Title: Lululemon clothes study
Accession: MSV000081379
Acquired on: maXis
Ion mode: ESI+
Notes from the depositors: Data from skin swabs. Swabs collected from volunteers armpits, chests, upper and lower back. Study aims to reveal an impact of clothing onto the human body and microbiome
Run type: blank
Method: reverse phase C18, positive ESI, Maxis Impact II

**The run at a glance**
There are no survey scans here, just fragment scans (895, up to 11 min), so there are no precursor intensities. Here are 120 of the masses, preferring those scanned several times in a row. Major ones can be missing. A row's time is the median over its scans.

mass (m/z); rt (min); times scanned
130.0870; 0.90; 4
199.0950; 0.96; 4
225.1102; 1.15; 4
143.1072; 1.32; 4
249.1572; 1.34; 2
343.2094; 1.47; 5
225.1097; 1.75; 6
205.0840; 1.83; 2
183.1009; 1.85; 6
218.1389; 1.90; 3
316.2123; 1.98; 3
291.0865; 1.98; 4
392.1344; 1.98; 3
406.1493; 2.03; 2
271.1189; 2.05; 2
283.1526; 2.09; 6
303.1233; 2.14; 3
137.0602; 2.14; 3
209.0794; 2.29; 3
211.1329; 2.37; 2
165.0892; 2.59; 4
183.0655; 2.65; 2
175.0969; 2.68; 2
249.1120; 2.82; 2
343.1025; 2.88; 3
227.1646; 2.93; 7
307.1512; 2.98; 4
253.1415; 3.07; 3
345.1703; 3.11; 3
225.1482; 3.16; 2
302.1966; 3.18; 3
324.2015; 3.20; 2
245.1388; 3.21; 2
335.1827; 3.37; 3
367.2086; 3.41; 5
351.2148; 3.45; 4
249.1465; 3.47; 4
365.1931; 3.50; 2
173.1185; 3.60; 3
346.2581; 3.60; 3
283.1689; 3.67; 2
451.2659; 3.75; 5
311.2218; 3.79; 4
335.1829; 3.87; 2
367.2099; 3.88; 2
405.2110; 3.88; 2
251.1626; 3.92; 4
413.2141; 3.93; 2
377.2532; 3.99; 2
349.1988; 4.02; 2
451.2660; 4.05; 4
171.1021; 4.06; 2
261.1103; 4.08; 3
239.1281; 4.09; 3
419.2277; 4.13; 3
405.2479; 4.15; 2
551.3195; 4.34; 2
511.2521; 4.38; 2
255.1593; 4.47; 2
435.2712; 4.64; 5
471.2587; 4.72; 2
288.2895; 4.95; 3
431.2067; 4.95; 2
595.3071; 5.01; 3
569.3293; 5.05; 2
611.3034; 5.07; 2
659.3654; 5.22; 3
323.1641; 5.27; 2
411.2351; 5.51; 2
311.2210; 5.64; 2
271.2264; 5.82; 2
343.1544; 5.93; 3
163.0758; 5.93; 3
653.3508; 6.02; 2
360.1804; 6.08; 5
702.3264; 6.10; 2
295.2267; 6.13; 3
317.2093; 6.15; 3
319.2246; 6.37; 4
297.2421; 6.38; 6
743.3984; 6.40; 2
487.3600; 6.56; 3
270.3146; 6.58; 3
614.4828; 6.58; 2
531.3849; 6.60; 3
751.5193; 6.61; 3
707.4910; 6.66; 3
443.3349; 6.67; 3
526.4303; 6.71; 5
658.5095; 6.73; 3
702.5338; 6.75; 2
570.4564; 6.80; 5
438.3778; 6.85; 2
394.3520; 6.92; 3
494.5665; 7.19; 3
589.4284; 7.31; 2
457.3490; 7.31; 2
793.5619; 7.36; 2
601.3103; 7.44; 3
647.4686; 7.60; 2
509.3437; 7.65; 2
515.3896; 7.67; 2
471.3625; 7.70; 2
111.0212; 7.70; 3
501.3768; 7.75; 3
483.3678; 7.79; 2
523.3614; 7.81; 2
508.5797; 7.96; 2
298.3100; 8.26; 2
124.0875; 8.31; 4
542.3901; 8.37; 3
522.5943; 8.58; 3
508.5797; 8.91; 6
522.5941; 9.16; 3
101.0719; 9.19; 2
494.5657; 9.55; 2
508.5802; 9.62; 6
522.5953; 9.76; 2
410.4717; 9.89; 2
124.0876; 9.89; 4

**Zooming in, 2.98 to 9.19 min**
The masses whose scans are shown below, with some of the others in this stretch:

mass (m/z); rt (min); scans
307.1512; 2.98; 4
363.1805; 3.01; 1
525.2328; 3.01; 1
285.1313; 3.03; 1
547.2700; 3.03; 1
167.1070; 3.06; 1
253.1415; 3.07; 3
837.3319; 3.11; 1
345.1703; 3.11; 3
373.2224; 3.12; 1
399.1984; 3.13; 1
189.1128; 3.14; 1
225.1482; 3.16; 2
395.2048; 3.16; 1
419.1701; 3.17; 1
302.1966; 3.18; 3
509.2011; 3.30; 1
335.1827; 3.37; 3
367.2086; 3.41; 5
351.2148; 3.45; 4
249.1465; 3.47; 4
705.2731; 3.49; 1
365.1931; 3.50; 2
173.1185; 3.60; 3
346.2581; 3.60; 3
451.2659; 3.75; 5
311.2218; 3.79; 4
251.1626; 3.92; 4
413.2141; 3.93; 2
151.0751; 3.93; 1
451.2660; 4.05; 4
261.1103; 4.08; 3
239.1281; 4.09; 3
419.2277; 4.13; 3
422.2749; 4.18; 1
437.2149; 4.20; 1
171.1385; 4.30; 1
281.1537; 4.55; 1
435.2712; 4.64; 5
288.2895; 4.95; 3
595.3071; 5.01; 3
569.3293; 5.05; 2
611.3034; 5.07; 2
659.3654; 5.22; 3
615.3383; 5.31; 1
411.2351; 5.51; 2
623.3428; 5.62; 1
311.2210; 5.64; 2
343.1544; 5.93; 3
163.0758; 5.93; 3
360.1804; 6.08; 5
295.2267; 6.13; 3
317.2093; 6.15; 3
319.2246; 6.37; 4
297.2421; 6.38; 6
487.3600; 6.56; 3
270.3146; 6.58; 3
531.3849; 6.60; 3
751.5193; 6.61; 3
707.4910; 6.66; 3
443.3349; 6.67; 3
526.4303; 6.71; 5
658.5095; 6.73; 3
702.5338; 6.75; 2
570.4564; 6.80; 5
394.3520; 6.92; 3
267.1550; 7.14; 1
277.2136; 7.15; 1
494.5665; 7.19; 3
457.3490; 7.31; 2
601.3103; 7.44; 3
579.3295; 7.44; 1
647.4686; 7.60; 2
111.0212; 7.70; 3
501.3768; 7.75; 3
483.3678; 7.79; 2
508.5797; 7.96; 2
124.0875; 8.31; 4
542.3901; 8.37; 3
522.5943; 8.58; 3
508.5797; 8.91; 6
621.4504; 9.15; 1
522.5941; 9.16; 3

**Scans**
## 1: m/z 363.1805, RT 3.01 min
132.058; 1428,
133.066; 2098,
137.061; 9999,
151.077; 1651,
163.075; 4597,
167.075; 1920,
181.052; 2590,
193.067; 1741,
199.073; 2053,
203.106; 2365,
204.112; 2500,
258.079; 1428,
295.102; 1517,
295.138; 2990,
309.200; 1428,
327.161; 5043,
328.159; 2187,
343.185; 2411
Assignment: Losses from the precursor: 2 H2O to 327.161. C20H27O6+; most likely C20H26O6 as [M+H]+. No structure assigned. Confidence 0.82.
Candidates for C20H26O6 [M+H]+, with the chance of each: Secoisolariciresinol, COc1cc(CC(CO)C(CO)Cc2ccc(O)c(OC)c2)ccc1O (0.24); Tetrahydrodehydrodiconiferyl alcohol, COc1cc(CC(CO)c2cc(CCCO)cc(OC)c2O)ccc1O (0.14); COc1cc(CC(CO)C(CO)Cc2ccc(O)c(CO)c2)ccc1O (0.05); none of these (0.57)

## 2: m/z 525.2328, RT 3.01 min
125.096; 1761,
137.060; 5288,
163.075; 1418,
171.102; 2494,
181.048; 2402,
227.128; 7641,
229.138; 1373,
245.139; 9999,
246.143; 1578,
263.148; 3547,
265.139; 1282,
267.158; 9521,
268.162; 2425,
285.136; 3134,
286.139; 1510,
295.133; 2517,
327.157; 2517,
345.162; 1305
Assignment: C26H37O11+; most likely C26H36O11 as [M+H]+. No structure assigned. Confidence 0.94.
Candidates for C26H36O11 [M+H]+, with the chance of each: Secoisolariciresinol monoglucoside, COc1cc(CC(CO)C(COC2OC(CO)C(O)C(O)C2O)Cc2ccc(O)c(OC)c2)ccc1O (0.27); none of these (0.73)

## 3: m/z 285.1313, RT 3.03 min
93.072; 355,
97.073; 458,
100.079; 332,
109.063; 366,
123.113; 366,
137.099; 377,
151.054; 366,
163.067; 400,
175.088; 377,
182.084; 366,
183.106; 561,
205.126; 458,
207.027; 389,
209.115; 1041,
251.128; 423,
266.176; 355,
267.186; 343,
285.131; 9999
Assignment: Ion formula probably C12H22NaO6+. Another ion of the same compound would help confirm this.

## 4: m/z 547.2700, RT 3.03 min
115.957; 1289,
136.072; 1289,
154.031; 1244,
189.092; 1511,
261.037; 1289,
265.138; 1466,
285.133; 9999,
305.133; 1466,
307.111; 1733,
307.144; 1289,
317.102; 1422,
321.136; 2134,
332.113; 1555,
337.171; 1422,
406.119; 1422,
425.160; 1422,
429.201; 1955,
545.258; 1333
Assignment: The ion is C24H44NaO12+. Another ion of the same compound would help confirm this.

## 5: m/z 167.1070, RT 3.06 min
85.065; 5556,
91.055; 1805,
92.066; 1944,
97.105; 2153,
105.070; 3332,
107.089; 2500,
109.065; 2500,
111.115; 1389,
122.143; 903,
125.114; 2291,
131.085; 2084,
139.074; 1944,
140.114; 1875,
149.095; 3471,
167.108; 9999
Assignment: Losses from the precursor: 2 H2O to 131.085. C10H15O2+; most likely C10H14O2 as [M+H]+. No structure assigned. Confidence 0.87.
Candidates for C10H14O2 [M+H]+, with the chance of each: Camphorquinone, CC12CCC(C(=O)C1=O)C2(C)C (0.17); 4-acetyl-1-methylbicyclo[4.1.0]heptan-2-one, CC(=O)C1CC(=O)C2(C)CC2C1 (0.11); Idramantone, O=C1C2CC3CC1CC(O)(C3)C2 (0.10); C=C(C)C1CC(=O)C2(C)OC2C1 (0.03); none of these (0.59)

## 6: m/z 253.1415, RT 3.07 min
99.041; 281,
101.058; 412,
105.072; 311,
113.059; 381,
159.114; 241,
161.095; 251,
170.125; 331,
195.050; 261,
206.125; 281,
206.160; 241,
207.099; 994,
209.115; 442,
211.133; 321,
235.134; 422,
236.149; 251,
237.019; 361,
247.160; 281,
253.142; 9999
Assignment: Losses from the precursor: C2H2O to 211.133, C2H6O to 207.099. Ion formula probably C12H22NaO4+. A better scan would help confirm this.

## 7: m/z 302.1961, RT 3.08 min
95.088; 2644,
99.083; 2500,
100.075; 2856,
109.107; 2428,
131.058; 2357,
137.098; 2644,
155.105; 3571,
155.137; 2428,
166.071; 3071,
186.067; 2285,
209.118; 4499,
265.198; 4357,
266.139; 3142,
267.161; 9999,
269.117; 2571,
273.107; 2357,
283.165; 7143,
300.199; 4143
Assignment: Losses from the precursor: H2O + NH3 to 267.161. Ion formula probably C15H28NO5+. A better scan would help confirm this. Much of the strong signal is not assigned to this ion.

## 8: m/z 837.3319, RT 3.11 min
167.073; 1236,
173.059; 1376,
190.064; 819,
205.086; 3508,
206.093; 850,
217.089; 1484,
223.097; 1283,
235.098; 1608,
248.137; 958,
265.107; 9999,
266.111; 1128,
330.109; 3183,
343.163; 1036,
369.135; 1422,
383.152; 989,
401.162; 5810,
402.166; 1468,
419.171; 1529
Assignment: The ion is C44H53O16+. Confidence 1.00.

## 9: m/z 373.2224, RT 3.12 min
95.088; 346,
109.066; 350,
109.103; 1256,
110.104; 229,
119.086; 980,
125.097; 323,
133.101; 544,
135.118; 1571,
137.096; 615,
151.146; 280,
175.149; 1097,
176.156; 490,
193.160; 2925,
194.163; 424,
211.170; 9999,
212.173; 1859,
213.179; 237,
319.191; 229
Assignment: Losses from the precursor: C6H10O5 to 211.170, C6H12O6 to 193.160. [M+H]+ of C19H32O7; a weak lead is CC1=C(CCC(C)OC2OC(CO)C(O)C(O)C2O)C(C)(C)CC(=O)C1 or something close to it. Confidence 0.55. Class: Fatty Acyls.

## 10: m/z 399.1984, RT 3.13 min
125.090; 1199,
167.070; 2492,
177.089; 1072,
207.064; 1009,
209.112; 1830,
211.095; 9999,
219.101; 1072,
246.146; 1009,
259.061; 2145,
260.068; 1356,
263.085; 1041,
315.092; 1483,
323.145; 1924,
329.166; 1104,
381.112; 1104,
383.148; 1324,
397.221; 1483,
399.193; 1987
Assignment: Tentatively Azelaic acid, O=C(O)CCCCCCCC(=O)O (C9H16O4, [2M+Na]+). Another ion of the same compound would help confirm this. Confidence 0.62.

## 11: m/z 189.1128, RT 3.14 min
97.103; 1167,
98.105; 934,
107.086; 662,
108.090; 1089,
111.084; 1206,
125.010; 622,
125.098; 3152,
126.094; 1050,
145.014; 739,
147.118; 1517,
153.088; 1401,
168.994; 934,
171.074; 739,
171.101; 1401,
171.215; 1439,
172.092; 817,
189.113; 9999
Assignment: Appears at about the same time as scan 10, and together they fit one molecule, C9H16O4, as [2M+Na]+ there and [M+H]+ here. The ion is then C9H17O4+.

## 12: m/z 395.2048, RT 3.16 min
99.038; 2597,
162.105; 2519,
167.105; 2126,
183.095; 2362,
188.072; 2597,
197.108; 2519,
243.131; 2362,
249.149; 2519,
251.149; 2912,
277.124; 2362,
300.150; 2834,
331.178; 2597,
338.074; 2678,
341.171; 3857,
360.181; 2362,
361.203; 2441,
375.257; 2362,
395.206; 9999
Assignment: Elutes with scan 9, and the two masses fit one molecule, C19H32O7, as [M+H]+ there and [M+Na]+ here. So this ion is probably C19H32NaO7+.

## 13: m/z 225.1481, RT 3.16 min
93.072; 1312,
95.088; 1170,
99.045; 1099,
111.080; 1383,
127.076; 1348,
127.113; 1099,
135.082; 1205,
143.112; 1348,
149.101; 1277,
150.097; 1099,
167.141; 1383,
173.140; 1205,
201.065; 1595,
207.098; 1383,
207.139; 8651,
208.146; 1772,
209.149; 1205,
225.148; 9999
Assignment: Losses from the precursor: H2O to 207.139. The ion is C13H21O3+.

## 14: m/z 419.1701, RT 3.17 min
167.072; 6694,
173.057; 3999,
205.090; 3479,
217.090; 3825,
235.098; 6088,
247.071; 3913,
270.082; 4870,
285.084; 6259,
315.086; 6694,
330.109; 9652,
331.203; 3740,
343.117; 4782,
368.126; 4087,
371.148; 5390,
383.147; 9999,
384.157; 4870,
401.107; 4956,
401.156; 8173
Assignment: Losses from the precursor: 2 H2O to 383.147. [M+H]+ of C22H26O8; a weak lead is syringaresinol, COc1cc(C2OCC3C(c4cc(OC)c(O)c(OC)c4)OCC23)cc(OC)c1O or something close to it. Confidence 0.57.

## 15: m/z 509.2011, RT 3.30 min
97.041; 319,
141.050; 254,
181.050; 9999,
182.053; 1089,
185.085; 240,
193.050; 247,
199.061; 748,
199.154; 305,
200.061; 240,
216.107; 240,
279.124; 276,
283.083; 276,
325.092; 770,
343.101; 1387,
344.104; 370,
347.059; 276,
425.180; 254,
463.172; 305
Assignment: C25H33O11+; most likely C25H32O11 as [M+H]+. No structure assigned. Confidence 0.93.

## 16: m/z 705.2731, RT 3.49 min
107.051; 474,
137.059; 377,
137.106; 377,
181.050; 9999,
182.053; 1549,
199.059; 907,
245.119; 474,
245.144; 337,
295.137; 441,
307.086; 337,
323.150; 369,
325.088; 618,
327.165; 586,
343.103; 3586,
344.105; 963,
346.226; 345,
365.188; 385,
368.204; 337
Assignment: C35H45O15+; most likely C35H44O15 as [M+H]+. No structure assigned. Confidence 0.94.
Candidates for C35H44O15 [M+H]+, with the chance of each: COc1cc(CC(CO)C(CO)Cc2ccc(OC3OC(COC(=O)c4cc(OC)c(O)c(OC)c4)C(O)C(O)C3O)c(OC)c2)ccc1O (in silico) (0.16); none of these (0.84)

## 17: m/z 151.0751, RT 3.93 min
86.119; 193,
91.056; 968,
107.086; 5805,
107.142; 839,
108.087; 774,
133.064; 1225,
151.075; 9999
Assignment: The ion is C9H11O2+. Confidence 1.00. Class: Benzene and substituted derivatives.

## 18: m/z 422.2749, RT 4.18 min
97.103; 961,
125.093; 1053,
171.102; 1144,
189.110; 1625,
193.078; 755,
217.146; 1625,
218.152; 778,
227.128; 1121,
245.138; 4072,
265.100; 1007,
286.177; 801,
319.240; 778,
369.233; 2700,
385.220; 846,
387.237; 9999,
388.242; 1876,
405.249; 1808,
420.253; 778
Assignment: The ion is C20H40NO8+. Confidence 1.00.

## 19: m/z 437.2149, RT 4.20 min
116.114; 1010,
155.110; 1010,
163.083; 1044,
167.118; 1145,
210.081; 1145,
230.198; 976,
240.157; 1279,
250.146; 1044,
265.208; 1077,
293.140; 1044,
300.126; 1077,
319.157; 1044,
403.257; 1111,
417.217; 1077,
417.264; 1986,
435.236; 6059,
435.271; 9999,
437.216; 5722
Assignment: Ion formula probably C21H34NaO8+. Another ion of the same compound would help confirm this. Much of the strong signal is not assigned to this ion.

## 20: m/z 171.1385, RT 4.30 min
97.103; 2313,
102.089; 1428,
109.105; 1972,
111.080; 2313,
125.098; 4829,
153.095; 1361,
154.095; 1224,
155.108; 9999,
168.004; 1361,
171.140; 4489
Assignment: C10H19O2+; most likely C10H18O2 as [M+H]+. No structure assigned. Confidence 0.92.

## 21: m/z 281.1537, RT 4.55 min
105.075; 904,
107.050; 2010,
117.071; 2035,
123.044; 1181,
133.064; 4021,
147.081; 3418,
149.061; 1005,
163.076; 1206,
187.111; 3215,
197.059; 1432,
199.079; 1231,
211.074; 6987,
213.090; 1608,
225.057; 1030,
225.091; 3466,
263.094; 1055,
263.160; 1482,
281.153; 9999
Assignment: C19H21O2+; most likely C19H20O2 as [M+H]+. No structure assigned. Confidence 0.96.
Candidates for C19H20O2 [M+H]+, with the chance of each: Oc1ccc2cc1Oc1ccc(cc1)CCC=CCCC2 (in silico) (0.13); none of these (0.87)

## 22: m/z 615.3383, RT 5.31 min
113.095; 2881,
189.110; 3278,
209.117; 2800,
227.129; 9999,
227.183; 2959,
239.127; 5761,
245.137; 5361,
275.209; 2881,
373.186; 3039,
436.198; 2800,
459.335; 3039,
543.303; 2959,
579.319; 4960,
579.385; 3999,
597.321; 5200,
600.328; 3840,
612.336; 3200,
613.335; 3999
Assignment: Losses from the precursor: 2 H2O to 579.319. Formula: undetermined. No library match.

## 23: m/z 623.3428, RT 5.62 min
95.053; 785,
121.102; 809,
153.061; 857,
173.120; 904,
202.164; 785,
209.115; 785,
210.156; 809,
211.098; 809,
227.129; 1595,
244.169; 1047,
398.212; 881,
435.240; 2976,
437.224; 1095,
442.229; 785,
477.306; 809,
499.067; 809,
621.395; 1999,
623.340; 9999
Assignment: Small ions: 121.102 C9H13+. Formula: undetermined. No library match.

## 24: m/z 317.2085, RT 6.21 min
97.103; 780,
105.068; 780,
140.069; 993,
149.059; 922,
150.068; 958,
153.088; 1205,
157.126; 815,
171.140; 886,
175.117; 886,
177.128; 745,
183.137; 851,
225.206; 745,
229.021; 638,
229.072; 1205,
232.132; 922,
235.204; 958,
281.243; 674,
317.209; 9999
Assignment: The ion is C18H30NaO3+. Another ion of the same compound would help confirm this. Confidence 0.96.

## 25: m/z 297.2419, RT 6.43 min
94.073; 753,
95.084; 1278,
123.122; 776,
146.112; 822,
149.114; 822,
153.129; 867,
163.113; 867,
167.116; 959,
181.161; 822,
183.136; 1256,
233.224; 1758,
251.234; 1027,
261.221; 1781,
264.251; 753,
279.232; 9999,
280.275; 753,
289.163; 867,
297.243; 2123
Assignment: The ion is C18H33O3+. Confidence 0.99.

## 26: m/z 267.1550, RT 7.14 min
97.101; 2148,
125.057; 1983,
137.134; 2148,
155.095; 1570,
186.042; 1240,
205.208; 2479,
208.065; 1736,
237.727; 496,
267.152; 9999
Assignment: Small ions: 137.134 C10H17+, 97.101 C7H13+. Formula: undetermined. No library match.

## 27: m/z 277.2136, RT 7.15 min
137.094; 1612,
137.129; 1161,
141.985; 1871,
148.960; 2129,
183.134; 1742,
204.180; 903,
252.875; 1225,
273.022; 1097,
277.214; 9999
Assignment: The ion is C16H30NaO2+. Another ion of the same compound would help confirm this.

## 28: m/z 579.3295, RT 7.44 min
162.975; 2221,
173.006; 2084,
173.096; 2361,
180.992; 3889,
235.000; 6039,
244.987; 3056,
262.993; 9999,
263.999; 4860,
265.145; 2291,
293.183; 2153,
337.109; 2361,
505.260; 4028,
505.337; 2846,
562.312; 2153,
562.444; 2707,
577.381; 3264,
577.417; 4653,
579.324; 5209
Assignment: Formula: undetermined. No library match.

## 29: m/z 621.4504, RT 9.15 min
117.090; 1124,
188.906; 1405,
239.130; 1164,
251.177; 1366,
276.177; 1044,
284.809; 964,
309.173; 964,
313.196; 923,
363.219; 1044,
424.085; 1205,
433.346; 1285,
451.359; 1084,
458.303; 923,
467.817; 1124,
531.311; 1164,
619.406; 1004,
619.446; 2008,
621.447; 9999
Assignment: Ion formula probably C38H62NaO5+. Another ion of the same compound would help confirm this.

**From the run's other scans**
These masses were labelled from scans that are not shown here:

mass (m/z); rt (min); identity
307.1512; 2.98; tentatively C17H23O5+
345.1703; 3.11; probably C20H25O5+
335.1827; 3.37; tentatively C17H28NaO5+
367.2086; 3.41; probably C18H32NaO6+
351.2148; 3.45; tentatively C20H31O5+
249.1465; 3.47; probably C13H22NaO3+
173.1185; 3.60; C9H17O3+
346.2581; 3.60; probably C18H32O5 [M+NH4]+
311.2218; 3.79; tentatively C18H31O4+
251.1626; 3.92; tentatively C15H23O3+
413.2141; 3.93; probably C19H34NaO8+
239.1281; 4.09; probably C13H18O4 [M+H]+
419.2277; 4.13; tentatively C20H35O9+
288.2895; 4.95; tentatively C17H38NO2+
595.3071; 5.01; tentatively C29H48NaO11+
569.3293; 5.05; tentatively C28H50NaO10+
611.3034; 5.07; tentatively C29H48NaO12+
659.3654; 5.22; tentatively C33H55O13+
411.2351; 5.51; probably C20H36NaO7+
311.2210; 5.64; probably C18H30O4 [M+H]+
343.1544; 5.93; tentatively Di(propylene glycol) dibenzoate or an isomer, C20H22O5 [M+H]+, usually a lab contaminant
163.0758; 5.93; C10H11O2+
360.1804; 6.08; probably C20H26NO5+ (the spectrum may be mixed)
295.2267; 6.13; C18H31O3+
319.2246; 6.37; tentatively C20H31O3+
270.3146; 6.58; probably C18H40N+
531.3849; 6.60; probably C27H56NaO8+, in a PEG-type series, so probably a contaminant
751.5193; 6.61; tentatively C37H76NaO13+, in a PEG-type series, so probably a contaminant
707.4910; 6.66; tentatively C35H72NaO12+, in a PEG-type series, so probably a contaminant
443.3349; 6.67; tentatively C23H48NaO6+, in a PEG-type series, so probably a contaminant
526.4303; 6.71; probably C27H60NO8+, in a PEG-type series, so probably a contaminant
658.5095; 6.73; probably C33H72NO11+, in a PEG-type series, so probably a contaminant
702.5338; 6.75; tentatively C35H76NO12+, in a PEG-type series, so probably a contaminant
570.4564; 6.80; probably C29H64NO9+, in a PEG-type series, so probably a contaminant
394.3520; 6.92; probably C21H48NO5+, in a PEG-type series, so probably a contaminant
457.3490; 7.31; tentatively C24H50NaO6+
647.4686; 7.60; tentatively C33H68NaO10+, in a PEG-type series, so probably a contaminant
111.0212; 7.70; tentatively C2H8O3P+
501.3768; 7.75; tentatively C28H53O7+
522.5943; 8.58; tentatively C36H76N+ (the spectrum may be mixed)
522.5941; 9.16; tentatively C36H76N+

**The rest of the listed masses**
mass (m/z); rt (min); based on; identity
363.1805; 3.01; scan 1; probably C20H26O6 [M+H]+
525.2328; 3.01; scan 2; probably C26H36O11 [M+H]+
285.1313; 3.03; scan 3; tentatively C12H22NaO6+
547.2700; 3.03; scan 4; probably C24H44NaO12+
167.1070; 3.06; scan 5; probably C10H14O2 [M+H]+
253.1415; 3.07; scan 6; tentatively C12H22NaO4+
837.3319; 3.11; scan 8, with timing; probably [2M+H]+ of the molecule that gives 419.1701 (tentatively syringaresinol or an isomer)
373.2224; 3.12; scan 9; tentatively CC1=C(CCC(C)OC2OC(CO)C(O)C(O)C2O)C(C)(C)CC(=O)C1 or an isomer, C19H32O7 [M+H]+
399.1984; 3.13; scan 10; tentatively Azelaic acid, C9H16O4 [2M+Na]+
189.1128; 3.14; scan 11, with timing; probably [M+H]+ of the molecule that gives 399.1984 (tentatively Azelaic acid)
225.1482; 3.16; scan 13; probably C13H21O3+
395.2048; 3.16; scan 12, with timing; probably [M+Na]+ of the molecule that gives 373.2224 (C19H32O7)
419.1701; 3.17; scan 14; tentatively syringaresinol or an isomer, C22H26O8 [M+H]+
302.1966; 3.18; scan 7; tentatively C15H28NO5+ (the spectrum may be mixed)
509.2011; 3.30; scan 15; probably C25H32O11 [M+H]+
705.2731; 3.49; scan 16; probably C35H44O15 [M+H]+
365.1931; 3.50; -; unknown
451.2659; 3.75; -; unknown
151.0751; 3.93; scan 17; C9H11O2+
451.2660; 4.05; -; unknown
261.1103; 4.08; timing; probably [M+Na]+ of the molecule that gives 239.1281 (C13H18O4)
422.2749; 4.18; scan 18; C20H40NO8+
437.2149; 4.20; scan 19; tentatively C21H34NaO8+ (the spectrum may be mixed)
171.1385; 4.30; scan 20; probably C10H18O2 [M+H]+
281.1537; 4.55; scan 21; probably C19H20O2 [M+H]+
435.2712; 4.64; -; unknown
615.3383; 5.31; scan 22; unknown
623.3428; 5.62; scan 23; unknown
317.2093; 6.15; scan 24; probably C18H30NaO3+
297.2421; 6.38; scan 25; C18H33O3+
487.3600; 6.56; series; probably an ethoxylated polymer, in a series 44.026 Da apart in neutral mass
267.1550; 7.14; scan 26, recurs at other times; unknown (perhaps background, or a peak's tail)
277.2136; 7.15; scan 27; probably C16H30NaO2+
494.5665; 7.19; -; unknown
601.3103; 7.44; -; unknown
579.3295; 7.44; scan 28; unknown
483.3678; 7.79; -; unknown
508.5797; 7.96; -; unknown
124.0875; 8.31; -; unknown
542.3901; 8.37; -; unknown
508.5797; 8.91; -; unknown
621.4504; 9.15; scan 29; tentatively C38H62NaO5+

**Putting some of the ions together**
- At 3.12 min, 2 masses probably come from one molecule, tentatively CC1=C(CCC(C)OC2OC(CO)C(O)C(O)C2O)C(C)(C)CC(=O)C1 or an isomer (C19H32O7): 373.2224 [M+H]+ and 395.2048 [M+Na]+.
- At 3.13 min, 2 masses probably come from one molecule, tentatively Azelaic acid (C9H16O4): 399.1984 [2M+Na]+ and 189.1128 [M+H]+.
- At 3.17 min, 2 masses probably come from one molecule, tentatively syringaresinol or an isomer (C22H26O8): 419.1701 [M+H]+ and 837.3319 [2M+H]+.
- At 4.09 min, 2 masses probably come from one molecule, C13H18O4: 239.1281 [M+H]+ and 261.1103 [M+Na]+.